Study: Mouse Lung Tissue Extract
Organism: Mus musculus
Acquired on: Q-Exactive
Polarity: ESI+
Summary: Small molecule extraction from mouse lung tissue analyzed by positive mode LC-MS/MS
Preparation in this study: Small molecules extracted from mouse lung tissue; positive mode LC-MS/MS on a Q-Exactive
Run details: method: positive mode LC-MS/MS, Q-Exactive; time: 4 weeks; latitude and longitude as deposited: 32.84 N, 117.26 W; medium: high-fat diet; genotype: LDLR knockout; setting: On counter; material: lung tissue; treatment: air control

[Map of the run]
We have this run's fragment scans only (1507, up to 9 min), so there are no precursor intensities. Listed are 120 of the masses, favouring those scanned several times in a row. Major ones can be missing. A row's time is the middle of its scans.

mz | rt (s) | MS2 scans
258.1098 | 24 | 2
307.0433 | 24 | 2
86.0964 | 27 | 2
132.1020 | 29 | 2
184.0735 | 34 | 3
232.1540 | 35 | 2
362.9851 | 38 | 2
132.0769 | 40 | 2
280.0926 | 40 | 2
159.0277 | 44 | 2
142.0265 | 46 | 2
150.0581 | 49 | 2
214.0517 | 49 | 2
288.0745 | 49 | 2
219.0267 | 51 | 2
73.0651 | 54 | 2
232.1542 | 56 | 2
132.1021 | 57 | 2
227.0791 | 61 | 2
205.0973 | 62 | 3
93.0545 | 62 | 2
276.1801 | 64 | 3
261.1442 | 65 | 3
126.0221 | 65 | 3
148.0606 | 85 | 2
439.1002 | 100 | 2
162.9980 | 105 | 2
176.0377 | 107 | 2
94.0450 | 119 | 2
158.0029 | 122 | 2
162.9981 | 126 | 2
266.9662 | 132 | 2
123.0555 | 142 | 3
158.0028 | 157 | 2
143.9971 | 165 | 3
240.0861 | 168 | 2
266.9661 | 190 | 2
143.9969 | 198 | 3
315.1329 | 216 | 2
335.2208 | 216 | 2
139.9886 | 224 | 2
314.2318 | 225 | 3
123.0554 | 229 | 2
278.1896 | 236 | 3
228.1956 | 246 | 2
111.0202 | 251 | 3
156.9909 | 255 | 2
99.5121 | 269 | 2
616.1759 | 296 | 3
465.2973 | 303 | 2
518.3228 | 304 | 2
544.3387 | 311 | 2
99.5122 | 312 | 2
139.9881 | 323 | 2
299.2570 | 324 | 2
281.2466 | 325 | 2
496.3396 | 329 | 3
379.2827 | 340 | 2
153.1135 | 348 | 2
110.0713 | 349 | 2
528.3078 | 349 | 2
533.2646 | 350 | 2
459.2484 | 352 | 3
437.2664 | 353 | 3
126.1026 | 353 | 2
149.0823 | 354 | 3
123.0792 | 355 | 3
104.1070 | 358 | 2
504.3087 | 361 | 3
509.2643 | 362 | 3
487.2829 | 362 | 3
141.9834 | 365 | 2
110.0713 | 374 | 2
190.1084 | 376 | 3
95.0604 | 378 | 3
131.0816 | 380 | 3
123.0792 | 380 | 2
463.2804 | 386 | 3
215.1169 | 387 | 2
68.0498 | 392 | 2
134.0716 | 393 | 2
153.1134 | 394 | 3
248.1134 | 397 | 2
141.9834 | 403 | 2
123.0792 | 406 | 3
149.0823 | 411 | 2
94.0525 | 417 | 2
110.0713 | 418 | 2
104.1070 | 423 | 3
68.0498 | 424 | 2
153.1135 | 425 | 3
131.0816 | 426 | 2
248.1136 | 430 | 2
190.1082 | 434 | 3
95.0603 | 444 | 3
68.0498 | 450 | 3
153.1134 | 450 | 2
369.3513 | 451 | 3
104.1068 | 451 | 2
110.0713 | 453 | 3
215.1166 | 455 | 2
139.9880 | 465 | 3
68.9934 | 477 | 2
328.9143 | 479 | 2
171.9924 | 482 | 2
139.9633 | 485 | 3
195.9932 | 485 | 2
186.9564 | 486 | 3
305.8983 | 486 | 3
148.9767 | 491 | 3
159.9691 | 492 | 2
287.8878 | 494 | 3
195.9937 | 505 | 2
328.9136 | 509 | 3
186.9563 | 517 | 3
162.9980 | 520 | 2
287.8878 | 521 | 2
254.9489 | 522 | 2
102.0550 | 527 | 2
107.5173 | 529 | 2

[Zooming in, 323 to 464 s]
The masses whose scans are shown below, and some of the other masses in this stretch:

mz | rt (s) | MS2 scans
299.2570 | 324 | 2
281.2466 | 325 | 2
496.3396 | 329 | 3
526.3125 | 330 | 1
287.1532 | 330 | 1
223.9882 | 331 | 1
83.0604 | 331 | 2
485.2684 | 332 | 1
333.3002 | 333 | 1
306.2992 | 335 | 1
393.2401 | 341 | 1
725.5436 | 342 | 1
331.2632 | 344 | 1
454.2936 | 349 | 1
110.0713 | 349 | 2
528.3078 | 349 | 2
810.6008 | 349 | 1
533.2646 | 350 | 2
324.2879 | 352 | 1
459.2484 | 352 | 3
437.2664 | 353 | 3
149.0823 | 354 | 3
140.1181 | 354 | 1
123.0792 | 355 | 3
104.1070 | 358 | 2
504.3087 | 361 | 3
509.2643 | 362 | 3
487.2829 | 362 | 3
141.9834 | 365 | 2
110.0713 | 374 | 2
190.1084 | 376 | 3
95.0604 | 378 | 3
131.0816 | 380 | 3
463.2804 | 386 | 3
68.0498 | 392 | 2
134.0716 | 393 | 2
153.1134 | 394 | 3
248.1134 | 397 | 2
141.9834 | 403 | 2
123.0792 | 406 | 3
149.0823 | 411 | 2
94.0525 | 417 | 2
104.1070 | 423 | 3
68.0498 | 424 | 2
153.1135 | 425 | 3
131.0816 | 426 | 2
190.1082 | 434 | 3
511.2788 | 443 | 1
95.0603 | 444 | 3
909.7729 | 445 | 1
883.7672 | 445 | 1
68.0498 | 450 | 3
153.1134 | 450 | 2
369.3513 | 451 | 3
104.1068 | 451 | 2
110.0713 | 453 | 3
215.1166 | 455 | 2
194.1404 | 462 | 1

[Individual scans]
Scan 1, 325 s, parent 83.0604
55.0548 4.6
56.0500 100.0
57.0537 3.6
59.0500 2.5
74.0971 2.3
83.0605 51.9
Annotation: Ion C4H7N2+, likely [M+H]+ of C4H6N2; structure open.
Assigned peaks: 83.0605 C4H7N2+ (precursor); 56.0500 C3H6N+ (HCN lost)
Structure candidates for C4H6N2 [M+H]+, most likely first: Fomepizole, Cc1cn[nH]c1: 29%; 4-methylimidazole, Cc1cnc[nH]1: 8%; 1-Methylimidazole, Cn1ccnc1: 8%; 2-Methylimidazole, Cc1ncc[nH]1: 4%; none of these: 51%

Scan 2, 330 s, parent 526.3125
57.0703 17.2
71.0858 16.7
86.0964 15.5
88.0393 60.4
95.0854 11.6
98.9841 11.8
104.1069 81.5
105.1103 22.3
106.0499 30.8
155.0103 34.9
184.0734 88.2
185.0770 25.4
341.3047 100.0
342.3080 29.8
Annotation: A weak lead: LPS 18:0, C24H48NO9P, [M+H]+. This scan alone may not settle the call.
Assigned peaks: 341.3047 C21H41O3+; 184.0734 C5H15NO4P+; 155.0103 C3H8O5P+; 106.0499 C3H8NO3+; 104.1069 C5H14NO+; 98.9841 H4O4P+; 95.0854 C7H11+; 88.0393 C3H6NO2+; 86.0964 C5H12N+; 71.0858 C5H11+; 57.0703 C4H9+

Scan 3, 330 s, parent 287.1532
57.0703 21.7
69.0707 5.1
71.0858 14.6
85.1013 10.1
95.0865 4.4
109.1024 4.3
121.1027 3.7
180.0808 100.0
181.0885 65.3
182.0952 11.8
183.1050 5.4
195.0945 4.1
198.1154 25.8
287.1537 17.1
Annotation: Best ion formula, uncertain: C20H19N2+.
Assigned peaks: 287.1537 C20H19N2+ (precursor); 198.1154 C13H14N2+•; 182.0952 C13H12N+; 181.0885 C13H11N+•; 180.0808 C13H10N+; 95.0865 C7H11+; 71.0858 C5H11+; 69.0707 C5H9+; 57.0703 C4H9+

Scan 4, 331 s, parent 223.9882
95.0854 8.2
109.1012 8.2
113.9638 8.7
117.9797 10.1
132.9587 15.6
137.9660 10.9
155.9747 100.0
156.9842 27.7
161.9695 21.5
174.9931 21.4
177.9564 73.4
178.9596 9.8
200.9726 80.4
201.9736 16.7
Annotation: Reads as inorganic or metal-containing ion.

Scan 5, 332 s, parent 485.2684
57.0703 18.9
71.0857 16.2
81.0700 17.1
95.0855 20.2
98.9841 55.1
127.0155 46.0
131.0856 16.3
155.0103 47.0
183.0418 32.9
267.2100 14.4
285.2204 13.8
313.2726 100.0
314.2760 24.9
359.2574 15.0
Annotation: [M+H]+ of C25H41O7P; a weak lead is CCC=CCC=CCC=CCC=CCC=CCCCC(=O)OCC(O)COP(=O)(O)OCC or something close to it.
Assigned peaks: 359.2574 C23H35O3+; 313.2726 C19H37O3+; 285.2204 C20H29O+; 183.0418 C5H12O5P+; 155.0103 C3H8O5P+; 131.0856 C10H11+; 127.0155 C2H8O4P+; 98.9841 H4O4P+; 95.0855 C7H11+; 81.0700 C6H9+; 71.0857 C5H11+; 57.0703 C4H9+

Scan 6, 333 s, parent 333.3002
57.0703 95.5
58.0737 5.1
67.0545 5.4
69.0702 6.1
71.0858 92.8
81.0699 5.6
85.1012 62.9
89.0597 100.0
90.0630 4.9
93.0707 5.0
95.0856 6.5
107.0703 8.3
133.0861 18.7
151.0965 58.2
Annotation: [M+H]+ of C19H40O4; a weak lead is 2-[2-(2-tridecoxyethoxy)ethoxy]ethanol, CCCCCCCCCCCCCOCCOCCOCCO or something close to it. Class: Organooxygen compounds.
Assigned peaks: 151.0965 C6H15O4+; 107.0703 C4H11O3+; 95.0856 C7H11+; 93.0707 C7H9+; 85.1012 C6H13+; 81.0699 C6H9+; 71.0858 C5H11+; 69.0702 C5H9+; 67.0545 C5H7+; 57.0703 C4H9+

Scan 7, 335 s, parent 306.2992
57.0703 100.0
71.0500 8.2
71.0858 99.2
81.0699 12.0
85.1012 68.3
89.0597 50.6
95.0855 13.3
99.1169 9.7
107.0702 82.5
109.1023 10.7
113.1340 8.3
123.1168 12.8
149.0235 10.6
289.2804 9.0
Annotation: Ion C17H40NO3+, likely [M+NH4]+ of C17H36O3; structure open. Class: Organooxygen compounds.
Assigned peaks: 123.1168 C9H15+; 107.0702 C4H11O3+; 99.1169 C7H15+; 95.0855 C7H11+; 85.1012 C6H13+; 81.0699 C6H9+; 71.0858 C5H11+; 71.0500 C4H7O+; 57.0703 C4H9+
Structure candidates for C17H36O3 [M+NH4]+, most likely first: 2-(2-tridecoxyethoxy)ethanol, CCCCCCCCCCCCCOCCOCCO: 16%; none of these: 84%

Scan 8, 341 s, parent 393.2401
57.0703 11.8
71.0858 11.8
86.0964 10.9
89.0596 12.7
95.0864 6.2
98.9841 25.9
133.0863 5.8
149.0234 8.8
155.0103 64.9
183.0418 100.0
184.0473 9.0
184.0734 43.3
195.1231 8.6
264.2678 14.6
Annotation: Small ions: 133.0863 C6H13O3+, 95.0864 C7H11+, 89.0596 C4H9O2+, 86.0964 C5H12N+, 71.0858 C5H11+, 57.0703 C4H9+.

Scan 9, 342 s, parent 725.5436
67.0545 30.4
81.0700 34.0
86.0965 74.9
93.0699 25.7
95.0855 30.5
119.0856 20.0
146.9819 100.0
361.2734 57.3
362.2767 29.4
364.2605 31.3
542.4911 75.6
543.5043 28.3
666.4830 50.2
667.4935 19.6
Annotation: Small ions: 119.0856 C9H11+, 95.0855 C7H11+, 93.0699 C7H9+, 86.0965 C5H12N+, 81.0700 C6H9+, 67.0545 C5H7+.

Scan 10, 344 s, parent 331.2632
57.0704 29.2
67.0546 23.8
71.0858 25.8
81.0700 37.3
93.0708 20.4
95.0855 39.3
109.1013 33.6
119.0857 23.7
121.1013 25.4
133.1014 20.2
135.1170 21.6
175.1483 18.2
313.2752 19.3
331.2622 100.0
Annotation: Ion formula C22H35O2+; adduct and structure open.
Assigned peaks: 331.2622 C22H35O2+ (precursor); 175.1483 C13H19+; 135.1170 C10H15+; 133.1014 C10H13+; 121.1013 C9H13+; 119.0857 C9H11+; 109.1013 C8H13+; 95.0855 C7H11+; 93.0708 C7H9+; 81.0700 C6H9+; 71.0858 C5H11+; 67.0546 C5H7+; 57.0704 C4H9+

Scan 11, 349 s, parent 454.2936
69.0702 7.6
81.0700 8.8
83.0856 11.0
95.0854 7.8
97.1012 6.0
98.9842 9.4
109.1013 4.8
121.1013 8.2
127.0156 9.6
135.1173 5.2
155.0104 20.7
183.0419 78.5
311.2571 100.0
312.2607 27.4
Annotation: Ion C21H45NO7P+, likely [M+NH4]+ of C21H41O7P; structure open. Class: Glycerophospholipids.
Assigned peaks: 311.2571 C19H35O3+; 183.0419 C5H12O5P+; 155.0104 C3H8O5P+; 135.1173 C10H15+; 127.0156 C2H8O4P+; 121.1013 C9H13+; 109.1013 C8H13+; 98.9842 H4O4P+; 97.1012 C7H13+; 95.0854 C7H11+; 83.0856 C6H11+; 81.0700 C6H9+; 69.0702 C5H9+
Structure candidates for C21H41O7P [M+NH4]+, most likely first: CCCCCCC=CCCCCCCCC(=O)OCC(O)COP(=O)(O)OCC (in silico): 16%; CCCCCCC=CCCCCCCCC(=O)OC(CO)COP(=O)(O)OCC (in silico): 3%; none of these: 81%

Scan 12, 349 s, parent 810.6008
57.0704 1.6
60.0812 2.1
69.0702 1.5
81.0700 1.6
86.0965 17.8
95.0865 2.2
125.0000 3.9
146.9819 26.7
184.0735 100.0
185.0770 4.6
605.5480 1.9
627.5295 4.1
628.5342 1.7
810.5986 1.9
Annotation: Ion C46H85NO8P+, likely [M+H]+ of C46H84NO8P; structure open. Class: Glycerophospholipids.
Assigned peaks: 810.5986 C46H85NO8P+ (precursor); 184.0735 C5H15NO4P+; 86.0965 C5H12N+

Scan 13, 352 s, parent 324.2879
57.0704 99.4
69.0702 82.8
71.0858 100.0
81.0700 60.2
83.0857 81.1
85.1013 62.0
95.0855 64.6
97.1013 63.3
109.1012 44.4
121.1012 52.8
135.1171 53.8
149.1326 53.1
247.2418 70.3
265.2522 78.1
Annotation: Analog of FA 18:1 amide; mass difference +42.0106, +C2H2O. Formula C20H37NO2, [M+H]+. Suggests an acetyl group added. The formula is firmer than the structure.
Assigned peaks: 265.2522 C18H33O+ (C2H5NO lost); 247.2418 C18H31+ (C2H7NO2 lost); 149.1326 C11H17+; 135.1171 C10H15+; 121.1012 C9H13+; 109.1012 C8H13+; 97.1013 C7H13+; 95.0855 C7H11+; 85.1013 C6H13+; 83.0857 C6H11+; 81.0700 C6H9+; 71.0858 C5H11+; 69.0702 C5H9+; 57.0704 C4H9+

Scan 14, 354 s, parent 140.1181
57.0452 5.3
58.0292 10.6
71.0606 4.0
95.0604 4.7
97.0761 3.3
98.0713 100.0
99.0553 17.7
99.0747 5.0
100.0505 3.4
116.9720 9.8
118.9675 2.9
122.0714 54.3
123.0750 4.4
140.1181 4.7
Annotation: Ion formula C7H14N3+; adduct and structure open.
Assigned peaks: 140.1181 C7H14N3+ (precursor); 98.0713 C4H8N3+ (C3H6 lost); 95.0604 C5H7N2+ (C2H7N lost); 57.0452 C2H5N2+ (C5H9N lost)

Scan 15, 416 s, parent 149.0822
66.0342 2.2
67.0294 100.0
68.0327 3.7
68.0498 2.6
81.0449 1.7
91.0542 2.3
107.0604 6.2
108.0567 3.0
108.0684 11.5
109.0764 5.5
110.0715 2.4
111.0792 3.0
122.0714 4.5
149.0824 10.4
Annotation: Ion formula C7H9N4+; adduct and structure open.
Assigned peaks: 149.0824 C7H9N4+ (precursor); 122.0714 C6H8N3+ (HCN lost); 109.0764 C6H9N2+ (CN2 lost); 108.0684 C6H8N2+•; 107.0604 C6H7N2+ (CH2N2 lost); 67.0294 C3H3N2+ (C4H6N2 lost)

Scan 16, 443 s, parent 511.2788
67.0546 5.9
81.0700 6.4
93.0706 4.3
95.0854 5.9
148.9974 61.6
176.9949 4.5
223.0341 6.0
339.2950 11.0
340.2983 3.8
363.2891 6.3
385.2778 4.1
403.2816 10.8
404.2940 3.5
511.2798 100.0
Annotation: Small ions: 95.0854 C7H11+, 93.0706 C7H9+, 81.0700 C6H9+, 67.0546 C5H7+.

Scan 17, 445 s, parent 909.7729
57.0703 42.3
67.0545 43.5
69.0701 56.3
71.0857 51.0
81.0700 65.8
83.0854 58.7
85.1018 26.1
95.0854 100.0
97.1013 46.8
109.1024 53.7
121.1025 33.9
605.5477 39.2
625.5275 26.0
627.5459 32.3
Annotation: Best ion formula, uncertain: C57H104NaO6+.

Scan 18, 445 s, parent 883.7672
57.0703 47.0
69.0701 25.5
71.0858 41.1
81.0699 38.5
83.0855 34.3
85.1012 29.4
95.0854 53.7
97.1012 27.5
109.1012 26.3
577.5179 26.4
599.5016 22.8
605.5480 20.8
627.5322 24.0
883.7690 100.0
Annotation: Best ion formula, uncertain: C55H102NaO6+.

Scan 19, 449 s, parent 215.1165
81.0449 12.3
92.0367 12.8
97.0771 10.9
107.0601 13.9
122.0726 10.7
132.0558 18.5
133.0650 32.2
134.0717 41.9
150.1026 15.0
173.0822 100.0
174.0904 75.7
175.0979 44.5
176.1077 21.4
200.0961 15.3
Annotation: Small ions: 107.0601 C6H7N2+, 97.0771 C5H9N2+, 81.0449 C4H5N2+.

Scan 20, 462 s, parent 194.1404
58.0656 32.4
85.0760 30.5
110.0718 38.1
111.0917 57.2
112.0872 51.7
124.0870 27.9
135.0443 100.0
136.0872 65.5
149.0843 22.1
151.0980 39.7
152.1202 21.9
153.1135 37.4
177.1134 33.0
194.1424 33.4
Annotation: Best ion formula, uncertain: C9H16N5+.
Assigned peaks: 153.1135 C7H13N4+ (C2H3N lost); 151.0980 C7H11N4+ (C2H5N lost); 136.0872 C7H10N3+ (C2H6N2 lost); 124.0870 C6H10N3+ (C3H6N2 lost); 112.0872 C5H10N3+ (C4H6N2 lost); 111.0917 C6H11N2+ (C3H5N3 lost); 110.0718 C5H8N3+ (C4H8N2 lost); 85.0760 C4H9N2+; 58.0656 C3H8N+

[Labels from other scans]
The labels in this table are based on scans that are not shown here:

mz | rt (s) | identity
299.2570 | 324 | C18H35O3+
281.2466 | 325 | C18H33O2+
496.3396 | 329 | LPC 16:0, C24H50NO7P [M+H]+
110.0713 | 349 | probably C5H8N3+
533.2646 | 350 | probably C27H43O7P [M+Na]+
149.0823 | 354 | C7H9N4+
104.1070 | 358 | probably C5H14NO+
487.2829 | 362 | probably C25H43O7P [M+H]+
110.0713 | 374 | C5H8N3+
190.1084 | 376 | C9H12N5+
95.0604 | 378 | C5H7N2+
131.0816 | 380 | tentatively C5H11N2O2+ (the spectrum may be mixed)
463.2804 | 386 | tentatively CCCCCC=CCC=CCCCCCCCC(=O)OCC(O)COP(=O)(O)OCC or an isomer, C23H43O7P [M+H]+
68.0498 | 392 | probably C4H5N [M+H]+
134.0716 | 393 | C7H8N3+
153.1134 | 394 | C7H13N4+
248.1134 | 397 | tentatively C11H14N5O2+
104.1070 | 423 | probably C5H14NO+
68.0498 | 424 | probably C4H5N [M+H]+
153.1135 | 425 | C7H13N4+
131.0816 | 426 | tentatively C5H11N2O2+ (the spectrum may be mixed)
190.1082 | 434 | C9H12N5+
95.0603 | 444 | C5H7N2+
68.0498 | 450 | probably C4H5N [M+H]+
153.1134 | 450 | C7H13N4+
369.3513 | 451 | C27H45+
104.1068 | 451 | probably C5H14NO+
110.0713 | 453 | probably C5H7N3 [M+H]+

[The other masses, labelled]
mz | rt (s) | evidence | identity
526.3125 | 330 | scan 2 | tentatively LPS 18:0, C24H48NO9P [M+H]+
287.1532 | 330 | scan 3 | tentatively C20H19N2+
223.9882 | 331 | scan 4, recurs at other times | probably an inorganic or metal-containing ion (perhaps background, or a peak's tail)
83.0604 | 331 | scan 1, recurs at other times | probably C4H6N2 [M+H]+ (perhaps background, or a peak's tail)
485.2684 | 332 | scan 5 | tentatively CCC=CCC=CCC=CCC=CCC=CCCCC(=O)OCC(O)COP(=O)(O)OCC or an isomer, C25H41O7P [M+H]+
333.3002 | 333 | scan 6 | tentatively 2-[2-(2-tridecoxyethoxy)ethoxy]ethanol or an isomer, C19H40O4 [M+H]+, usually a lab contaminant
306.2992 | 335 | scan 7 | probably C17H36O3 [M+NH4]+
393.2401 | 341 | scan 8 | not assigned
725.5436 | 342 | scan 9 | not assigned
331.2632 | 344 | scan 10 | C22H35O2+
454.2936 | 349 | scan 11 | probably C21H41O7P [M+NH4]+
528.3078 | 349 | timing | probably [M+NH4]+ of the molecule that gives 533.2646 (C27H43O7P)
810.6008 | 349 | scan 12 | probably C46H84NO8P [M+H]+
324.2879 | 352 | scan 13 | probably C20H37NO2 [M+H]+
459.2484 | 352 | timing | probably [M+Na]+ of the molecule that gives 454.2936 (C21H41O7P)
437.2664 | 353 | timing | probably [M+H]+ of the molecule that gives 454.2936 (C21H41O7P)
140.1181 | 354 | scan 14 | C7H14N3+
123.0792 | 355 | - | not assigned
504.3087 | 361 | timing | probably [M+NH4]+ of the molecule that gives 487.2829 (C25H43O7P)
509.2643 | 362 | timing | probably [M+Na]+ of the molecule that gives 487.2829 (C25H43O7P)
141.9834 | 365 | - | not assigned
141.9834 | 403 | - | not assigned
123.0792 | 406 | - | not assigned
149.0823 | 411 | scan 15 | C7H9N4+
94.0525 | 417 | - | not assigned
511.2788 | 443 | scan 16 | not assigned
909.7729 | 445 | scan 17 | perhaps an isotope peak of C57H104NaO6+
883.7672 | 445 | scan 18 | perhaps an isotope peak of C55H102NaO6+
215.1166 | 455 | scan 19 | not assigned
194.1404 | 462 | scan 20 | tentatively C9H16N5+

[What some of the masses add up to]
- At 349 s, 3 masses probably come from one molecule, C21H41O7P: 454.2936 [M+NH4]+, 437.2664 [M+H]+ and 459.2484 [M+Na]+.
- At 350 s, 2 masses probably come from one molecule, C27H43O7P: 533.2646 [M+Na]+ and 528.3078 [M+NH4]+.
- At 362 s, 3 masses probably come from one molecule, C25H43O7P: 487.2829 [M+H]+, 509.2643 [M+Na]+ and 504.3087 [M+NH4]+.